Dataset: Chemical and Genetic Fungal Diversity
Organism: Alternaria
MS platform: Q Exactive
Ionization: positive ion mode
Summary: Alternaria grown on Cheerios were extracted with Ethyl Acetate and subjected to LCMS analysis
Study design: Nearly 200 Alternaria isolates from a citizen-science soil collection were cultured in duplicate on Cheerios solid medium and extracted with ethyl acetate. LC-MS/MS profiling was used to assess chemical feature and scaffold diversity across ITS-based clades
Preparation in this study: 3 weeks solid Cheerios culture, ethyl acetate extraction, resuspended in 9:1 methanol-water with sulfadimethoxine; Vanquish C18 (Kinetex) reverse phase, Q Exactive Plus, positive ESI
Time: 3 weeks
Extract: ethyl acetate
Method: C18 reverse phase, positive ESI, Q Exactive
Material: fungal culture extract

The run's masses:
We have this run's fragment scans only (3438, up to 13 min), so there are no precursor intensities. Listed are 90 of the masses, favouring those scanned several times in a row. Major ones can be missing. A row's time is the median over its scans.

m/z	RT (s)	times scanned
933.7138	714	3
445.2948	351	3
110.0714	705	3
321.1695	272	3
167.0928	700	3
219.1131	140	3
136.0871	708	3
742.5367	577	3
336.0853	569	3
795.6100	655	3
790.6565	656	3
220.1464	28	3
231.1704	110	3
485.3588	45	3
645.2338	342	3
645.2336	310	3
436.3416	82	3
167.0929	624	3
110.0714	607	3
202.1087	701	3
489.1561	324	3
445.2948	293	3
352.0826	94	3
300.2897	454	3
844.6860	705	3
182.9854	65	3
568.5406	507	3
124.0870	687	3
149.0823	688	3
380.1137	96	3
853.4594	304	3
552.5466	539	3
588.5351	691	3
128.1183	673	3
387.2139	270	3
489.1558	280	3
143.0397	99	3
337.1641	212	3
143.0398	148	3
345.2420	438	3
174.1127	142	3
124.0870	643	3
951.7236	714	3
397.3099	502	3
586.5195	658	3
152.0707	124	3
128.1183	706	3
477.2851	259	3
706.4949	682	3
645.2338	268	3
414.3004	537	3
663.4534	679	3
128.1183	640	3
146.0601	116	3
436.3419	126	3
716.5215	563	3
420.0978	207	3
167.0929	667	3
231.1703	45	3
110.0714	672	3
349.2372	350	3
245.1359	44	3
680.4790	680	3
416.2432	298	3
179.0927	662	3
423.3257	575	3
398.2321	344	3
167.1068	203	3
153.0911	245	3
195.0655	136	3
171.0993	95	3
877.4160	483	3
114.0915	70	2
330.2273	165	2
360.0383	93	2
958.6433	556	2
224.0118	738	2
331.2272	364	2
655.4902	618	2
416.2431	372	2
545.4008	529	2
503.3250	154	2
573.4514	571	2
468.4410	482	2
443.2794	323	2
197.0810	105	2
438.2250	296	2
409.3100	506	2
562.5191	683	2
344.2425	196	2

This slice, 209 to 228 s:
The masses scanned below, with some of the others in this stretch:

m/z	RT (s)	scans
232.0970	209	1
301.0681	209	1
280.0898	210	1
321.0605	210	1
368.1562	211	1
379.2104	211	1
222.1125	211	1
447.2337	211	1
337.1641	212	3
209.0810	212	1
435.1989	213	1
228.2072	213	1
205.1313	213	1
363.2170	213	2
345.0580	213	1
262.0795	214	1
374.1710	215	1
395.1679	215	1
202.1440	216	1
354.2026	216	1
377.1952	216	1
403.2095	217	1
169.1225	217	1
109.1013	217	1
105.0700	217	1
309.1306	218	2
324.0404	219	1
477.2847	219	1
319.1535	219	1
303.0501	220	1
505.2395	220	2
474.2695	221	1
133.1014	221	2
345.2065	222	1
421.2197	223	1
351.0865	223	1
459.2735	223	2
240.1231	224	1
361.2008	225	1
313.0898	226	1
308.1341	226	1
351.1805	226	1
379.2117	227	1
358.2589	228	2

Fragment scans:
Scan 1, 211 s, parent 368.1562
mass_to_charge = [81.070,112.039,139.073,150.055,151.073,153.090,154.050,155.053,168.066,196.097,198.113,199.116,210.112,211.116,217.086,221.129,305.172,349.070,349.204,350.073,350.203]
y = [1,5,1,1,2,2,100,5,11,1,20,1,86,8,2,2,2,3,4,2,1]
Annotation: Small ions: 168.066 C8H10NO3+, 154.050 C7H8NO3+.

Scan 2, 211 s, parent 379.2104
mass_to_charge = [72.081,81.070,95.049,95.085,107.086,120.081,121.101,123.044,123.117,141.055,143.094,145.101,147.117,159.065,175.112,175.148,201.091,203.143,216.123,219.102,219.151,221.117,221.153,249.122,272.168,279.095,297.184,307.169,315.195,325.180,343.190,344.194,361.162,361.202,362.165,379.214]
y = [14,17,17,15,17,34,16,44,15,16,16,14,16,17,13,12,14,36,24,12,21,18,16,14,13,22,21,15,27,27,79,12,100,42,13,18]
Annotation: Precursor loses 2 H2O to 343.190, 3 H2O to 325.180, CH2O2 + H2O to 315.195. Small ions: 159.065 C7H11O4+, 147.117 C11H15+, 145.101 C11H13+, 141.055 C7H9O3+, 123.117 C9H15+, 123.044 C7H7O2+, 120.081 C8H10N+, 107.086 C8H11+, 95.085 C7H11+, 95.049 C6H7O+, 81.070 C6H9+, 72.081 C4H10N+.

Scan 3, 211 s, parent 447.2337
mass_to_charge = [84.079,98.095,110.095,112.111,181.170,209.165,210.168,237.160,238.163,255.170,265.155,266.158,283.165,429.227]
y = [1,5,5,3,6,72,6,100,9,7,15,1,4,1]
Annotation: Tentative composition C20H35N2O9+. This ion alone may not settle the call. Estimated probability 0.60.
Fragment ions:
- 283.165: C14H23N2O4+
- 265.155: C14H21N2O3+
- 255.170: C13H23N2O3+
- 237.160: C13H21N2O2+
- 209.165: C12H21N2O+
- 181.170: C11H21N2+

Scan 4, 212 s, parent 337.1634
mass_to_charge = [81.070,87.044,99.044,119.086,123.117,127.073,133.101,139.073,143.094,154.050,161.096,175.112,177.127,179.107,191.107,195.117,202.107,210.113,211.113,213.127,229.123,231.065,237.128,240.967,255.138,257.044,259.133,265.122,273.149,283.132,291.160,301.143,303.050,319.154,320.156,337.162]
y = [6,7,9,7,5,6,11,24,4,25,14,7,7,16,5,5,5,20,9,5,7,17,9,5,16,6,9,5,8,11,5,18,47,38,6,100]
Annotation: Precursor loses H2O to 319.154, 2 H2O to 301.143, 3 H2O to 283.132. Small ions: 133.101 C10H13+, 123.117 C9H15+, 119.086 C9H11+, 99.044 C5H7O2+, 87.044 C4H7O2+, 81.070 C6H9+.

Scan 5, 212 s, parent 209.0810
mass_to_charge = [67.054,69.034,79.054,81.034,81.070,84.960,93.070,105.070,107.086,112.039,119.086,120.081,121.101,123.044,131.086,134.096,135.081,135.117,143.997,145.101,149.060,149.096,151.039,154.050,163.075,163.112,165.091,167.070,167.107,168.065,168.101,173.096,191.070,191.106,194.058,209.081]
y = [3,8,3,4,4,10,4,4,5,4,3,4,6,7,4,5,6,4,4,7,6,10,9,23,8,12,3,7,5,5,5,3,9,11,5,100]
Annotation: Precursor loses H2O to 191.070, C2H2O to 167.070, CH2O2 to 163.075, C2H4O2 to 149.060. Small ions: 168.065 C8H10NO3+, 167.070 C9H11O3+, 154.050 C7H8NO3+, 149.096 C10H13O+, 135.081 C9H11O+, 131.086 C10H11+, 123.044 C7H7O2+, 119.086 C9H11+, 107.086 C8H11+, 105.070 C8H9+, 93.070 C7H9+, 81.070 C6H9+, 81.034 C5H5O+, 79.054 C6H7+, 69.034 C4H5O+, 67.054 C5H7+.

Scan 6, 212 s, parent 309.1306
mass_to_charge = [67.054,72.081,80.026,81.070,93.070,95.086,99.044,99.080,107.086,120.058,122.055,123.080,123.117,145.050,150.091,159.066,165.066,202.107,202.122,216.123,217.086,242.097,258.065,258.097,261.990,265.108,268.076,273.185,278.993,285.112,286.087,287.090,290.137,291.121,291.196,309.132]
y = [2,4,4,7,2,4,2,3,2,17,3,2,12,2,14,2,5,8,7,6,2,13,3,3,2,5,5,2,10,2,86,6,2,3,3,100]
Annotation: The ion is C14H22NaO6+. This ion alone may not settle the call.

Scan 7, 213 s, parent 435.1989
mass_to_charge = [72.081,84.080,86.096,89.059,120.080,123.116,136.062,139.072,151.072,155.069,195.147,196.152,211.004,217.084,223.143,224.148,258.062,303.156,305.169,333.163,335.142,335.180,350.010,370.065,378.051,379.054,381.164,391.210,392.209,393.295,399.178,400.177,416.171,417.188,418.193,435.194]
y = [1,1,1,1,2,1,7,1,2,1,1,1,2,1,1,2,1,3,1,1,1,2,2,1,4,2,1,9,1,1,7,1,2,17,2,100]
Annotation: Precursor loses H2O to 417.188, 2 H2O to 399.178, CO2 to 391.210, C5H8O4 to 303.156. Small ions: 136.062 C5H6N5+. Candidate ion formulas, none certain: C19H27N6O6+, score 0.45.

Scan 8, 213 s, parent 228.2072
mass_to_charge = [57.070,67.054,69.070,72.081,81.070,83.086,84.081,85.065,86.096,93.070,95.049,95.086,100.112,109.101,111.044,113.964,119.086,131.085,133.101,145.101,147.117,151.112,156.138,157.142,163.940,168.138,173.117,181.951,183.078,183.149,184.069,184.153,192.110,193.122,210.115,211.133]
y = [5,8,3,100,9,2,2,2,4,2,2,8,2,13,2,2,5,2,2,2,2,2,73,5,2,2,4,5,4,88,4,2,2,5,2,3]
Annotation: The ion is C12H26N3O+. Estimated probability 0.92.
Fragment ions:
- 183.149: C10H19N2O+ loss of C2H7N
- 156.138: C9H18NO+ loss of C3H8N2
- 119.086: C9H11+
- 109.101: C8H13+
- 95.086: C7H11+
- 86.096: C5H12N+
- 81.070: C6H9+
- 72.081: C4H10N+
- 67.054: C5H7+
- 57.070: C4H9+

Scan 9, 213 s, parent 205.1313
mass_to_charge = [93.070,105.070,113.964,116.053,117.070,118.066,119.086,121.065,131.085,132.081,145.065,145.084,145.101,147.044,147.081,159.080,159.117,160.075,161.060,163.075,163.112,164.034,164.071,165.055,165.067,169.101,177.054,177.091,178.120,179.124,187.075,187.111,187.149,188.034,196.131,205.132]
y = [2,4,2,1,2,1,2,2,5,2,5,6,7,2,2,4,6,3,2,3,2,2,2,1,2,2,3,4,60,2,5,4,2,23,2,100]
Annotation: Tentative composition C10H18N2NaO+. A better scan would help confirm this. Estimated probability 0.81.
Fragment ions:
- 205.132: precursor
- 178.120: C9H17NNaO+ loss of HCN
- 131.085: C10H11+
- 121.065: C8H9O+
- 105.070: C8H9+

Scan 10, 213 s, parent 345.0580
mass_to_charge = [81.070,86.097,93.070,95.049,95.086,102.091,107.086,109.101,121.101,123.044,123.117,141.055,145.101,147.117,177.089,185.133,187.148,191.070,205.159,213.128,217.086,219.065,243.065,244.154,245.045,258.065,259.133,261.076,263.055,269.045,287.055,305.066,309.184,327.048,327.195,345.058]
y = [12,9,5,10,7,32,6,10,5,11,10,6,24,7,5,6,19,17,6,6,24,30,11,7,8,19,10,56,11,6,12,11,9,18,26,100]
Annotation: Precursor loses H2O to 327.048. Small ions: 141.055 C7H9O3+, 123.117 C9H15+, 123.044 C7H7O2+, 109.101 C8H13+, 107.086 C8H11+, 102.091 C5H12NO+, 95.086 C7H11+, 95.049 C6H7O+, 93.070 C7H9+, 86.097 C5H12N+, 81.070 C6H9+.

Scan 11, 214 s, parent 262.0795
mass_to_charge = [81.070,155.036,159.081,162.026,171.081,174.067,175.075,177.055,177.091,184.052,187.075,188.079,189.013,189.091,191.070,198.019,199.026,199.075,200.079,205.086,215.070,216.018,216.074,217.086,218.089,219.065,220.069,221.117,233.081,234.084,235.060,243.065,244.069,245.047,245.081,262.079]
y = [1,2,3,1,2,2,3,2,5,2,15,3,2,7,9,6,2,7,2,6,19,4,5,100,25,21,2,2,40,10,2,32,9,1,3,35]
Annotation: Likely formula C14H12O5 ([M+H]+, ion C14H13O5+). The selected precursor is its M+1 isotope peak. Estimated probability 0.84.

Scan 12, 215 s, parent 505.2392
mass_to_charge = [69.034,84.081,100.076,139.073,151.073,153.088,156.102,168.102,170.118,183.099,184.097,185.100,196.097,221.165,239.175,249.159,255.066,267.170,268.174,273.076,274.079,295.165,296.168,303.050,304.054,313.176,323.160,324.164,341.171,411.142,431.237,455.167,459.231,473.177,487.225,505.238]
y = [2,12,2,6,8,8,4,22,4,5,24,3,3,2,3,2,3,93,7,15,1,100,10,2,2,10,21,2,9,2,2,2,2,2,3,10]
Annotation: Small ions: 84.081 C5H10N+.

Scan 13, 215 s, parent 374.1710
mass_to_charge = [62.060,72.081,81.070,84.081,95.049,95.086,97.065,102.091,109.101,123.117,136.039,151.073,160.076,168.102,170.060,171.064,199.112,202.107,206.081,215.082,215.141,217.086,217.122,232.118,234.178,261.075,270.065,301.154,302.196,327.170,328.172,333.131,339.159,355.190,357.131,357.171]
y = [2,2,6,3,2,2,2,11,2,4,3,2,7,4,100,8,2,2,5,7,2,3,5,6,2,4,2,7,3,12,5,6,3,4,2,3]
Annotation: Candidate ion formulas, none certain: C19H24N3O5+, score 0.65. The first would be C19H23N3O5 as [M+H]+. Under C19H24N3O5+: assigned ions: 232.118 C10H18NO5+, 217.122 C14H17O2+, 215.082 C12H11N2O2+, 206.081 C11H12NO3+, 170.060 C11H8NO+, 168.102 C9H14NO2+, 160.076 C10H10NO+, 123.117 C9H15+, 102.091 C5H12NO+, 81.070 C6H9+.

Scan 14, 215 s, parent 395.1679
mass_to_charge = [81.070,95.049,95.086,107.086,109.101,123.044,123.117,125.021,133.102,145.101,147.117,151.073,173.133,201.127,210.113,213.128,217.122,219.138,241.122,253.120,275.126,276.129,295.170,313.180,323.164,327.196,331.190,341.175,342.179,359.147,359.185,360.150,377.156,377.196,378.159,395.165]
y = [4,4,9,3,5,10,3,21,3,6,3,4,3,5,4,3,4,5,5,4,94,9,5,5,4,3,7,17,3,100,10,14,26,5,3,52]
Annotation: Precursor loses 2 H2O to 359.147. Candidate ion formulas, none certain: C18H28NaO8+, score 0.60. The first would be C18H28O8 as [M+Na]+. Under C18H28NaO8+: assigned product ions: 275.126 C14H20NaO4+, 241.122 C16H17O2+, 219.138 C14H19O2+, 201.127 C14H17O+, 151.073 C7H12NaO2+, 145.101 C11H13+, 125.021 C4H6NaO3+, 123.044 C7H7O2+, 109.101 C8H13+, 95.086 C7H11+, 81.070 C6H9+.

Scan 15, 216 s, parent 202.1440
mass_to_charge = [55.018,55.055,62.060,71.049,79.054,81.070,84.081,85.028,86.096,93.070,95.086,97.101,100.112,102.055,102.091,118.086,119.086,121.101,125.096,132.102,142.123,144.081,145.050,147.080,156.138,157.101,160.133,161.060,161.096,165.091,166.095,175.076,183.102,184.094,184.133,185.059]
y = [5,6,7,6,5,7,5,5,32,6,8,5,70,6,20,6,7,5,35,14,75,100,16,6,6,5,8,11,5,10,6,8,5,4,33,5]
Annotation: Likely formula C10H19NO3 ([M+H]+, ion C10H20NO3+). Estimated probability 0.93.
Fragment ions:
- 184.133: C10H18NO2+ loss of H2O
- 160.133: C8H18NO2+ loss of C2H2O
- 156.138: C9H18NO+ loss of CH2O2
- 142.123: C8H16NO+ loss of C2H4O2
- 132.102: C6H14NO2+ loss of C4H6O
- 125.096: C8H13O+ loss of C2H7NO2
- 119.086: C9H11+
- 118.086: C5H12NO2+ loss of C5H8O
- 102.091: C5H12NO+
- 102.055: C4H8NO2+
- 100.112: C6H14N+
- 97.101: C7H13+
- 95.086: C7H11+
- 93.070: C7H9+
- 86.096: C5H12N+
- 85.028: C4H5O2+
- 84.081: C5H10N+
- 81.070: C6H9+
- 79.054: C6H7+
- 71.049: C4H7O+
- 62.060: C2H8NO+
- 55.055: C4H7+
- 55.018: C3H3O+

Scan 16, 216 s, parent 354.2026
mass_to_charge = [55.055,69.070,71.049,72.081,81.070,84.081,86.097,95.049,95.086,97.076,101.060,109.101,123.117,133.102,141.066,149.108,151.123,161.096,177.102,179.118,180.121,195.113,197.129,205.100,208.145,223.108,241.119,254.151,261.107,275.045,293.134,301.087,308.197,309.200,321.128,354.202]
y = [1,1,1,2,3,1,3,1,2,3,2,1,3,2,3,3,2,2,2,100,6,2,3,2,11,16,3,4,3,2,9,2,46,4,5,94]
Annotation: Precursor loses CH2O2 to 308.197, C6H10O4 to 208.145. Candidate ion formulas, none certain: C17H28N3O5+, score 0.90. The first would be C17H27N3O5 as [M+H]+. Under C17H28N3O5+: peaks explained: 308.197 C16H26N3O3+, 254.151 C12H20N3O3+, 223.108 C11H15N2O3+, 208.145 C11H18N3O+, 179.118 C10H15N2O+.

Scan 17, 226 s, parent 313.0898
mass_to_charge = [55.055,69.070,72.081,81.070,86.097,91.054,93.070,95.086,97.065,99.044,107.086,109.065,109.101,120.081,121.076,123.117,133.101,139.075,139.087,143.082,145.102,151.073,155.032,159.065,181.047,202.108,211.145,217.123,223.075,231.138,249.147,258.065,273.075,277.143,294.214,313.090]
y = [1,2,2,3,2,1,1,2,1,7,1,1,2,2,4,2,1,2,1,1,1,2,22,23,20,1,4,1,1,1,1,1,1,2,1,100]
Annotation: Likely formula C12H18O8 ([M+Na]+, ion C12H18NaO8+). Estimated probability 0.95.
Fragment ions:
- 313.090: precursor
- 181.047: C7H10NaO4+
- 159.065: C7H11O4+
- 155.032: C5H8NaO4+
- 151.073: C7H12NaO2+
- 139.075: C8H11O2+
- 133.101: C10H13+
- 123.117: C9H15+
- 109.101: C8H13+
- 109.065: C7H9O+
- 107.086: C8H11+
- 99.044: C5H7O2+
- 97.065: C6H9O+
- 95.086: C7H11+
- 93.070: C7H9+
- 91.054: C7H7+
- 81.070: C6H9+
- 69.070: C5H9+
- 55.055: C4H7+
Structure candidates for C12H18O8 [M+Na]+, most likely first:
- COC(=O)CCC(=O)OCCOC(=O)CCC(=O)OC (9%)
- 5-[2-(4-carboxybutanoyloxy)ethoxy]-5-oxopentanoic acid, O=C(O)CCCC(=O)OCCOC(=O)CCCC(=O)O (4%)
- none of these (87%)

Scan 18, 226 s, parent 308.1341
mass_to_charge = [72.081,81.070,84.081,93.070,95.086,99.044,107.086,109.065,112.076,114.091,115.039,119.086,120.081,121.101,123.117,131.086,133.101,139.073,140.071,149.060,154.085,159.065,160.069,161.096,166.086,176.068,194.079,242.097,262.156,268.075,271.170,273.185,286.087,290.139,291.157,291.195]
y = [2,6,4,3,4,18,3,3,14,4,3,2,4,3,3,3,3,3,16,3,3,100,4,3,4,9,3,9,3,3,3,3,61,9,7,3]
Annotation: Elutes with scan 17, and the two masses fit one molecule, C12H18O8, as [M+Na]+ there and [M+NH4]+ here. That would make the ion C12H22NO8+.
Fragment ions:
- 166.086: C9H12NO2+
- 159.065: C7H11O4+
- 99.044: C5H7O2+
- 81.070: C6H9+

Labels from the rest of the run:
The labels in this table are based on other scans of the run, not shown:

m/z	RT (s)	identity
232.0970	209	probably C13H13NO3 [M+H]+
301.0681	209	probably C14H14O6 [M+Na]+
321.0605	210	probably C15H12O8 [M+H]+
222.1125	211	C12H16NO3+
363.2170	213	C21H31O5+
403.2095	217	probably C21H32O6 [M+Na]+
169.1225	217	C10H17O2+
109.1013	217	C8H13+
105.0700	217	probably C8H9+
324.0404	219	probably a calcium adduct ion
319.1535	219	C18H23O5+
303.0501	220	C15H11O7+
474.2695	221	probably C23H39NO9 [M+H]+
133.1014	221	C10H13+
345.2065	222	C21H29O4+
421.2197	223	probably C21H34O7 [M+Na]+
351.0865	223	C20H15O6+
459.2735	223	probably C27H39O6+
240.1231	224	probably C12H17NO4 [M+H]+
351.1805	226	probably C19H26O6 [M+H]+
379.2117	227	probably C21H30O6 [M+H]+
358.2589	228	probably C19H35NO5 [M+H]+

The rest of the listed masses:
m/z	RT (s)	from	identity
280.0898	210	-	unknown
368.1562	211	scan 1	unknown
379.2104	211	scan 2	unknown
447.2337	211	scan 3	tentatively C20H35N2O9+
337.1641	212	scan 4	unknown
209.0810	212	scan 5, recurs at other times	unknown (perhaps background, or a peak's tail)
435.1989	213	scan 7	unknown
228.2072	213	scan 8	C12H26N3O+
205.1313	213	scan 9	tentatively C10H18N2NaO+
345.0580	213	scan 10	unknown
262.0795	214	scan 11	perhaps an isotope peak of C14H13O5+
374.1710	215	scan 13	unknown
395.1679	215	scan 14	unknown
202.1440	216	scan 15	probably C10H19NO3 [M+H]+
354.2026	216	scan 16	unknown
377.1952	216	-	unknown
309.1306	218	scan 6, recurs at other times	probably C14H22NaO6+ (perhaps background, or a peak's tail)
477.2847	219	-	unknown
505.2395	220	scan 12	unknown
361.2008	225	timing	probably [M+H-H2O]+ of the molecule that gives 379.2117 (C21H30O6)
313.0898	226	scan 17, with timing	probably [M+Na]+ of the molecule that gives 308.1341 (C12H18O8)
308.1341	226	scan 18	probably C12H18O8 [M+NH4]+

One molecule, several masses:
- At 226 s, 2 masses probably come from one molecule, C12H18O8: 308.1341 [M+NH4]+ and 313.0898 [M+Na]+.
- At 227 s, 2 masses probably come from one molecule, C21H30O6: 379.2117 [M+H]+ and 361.2008 [M+H-H2O]+.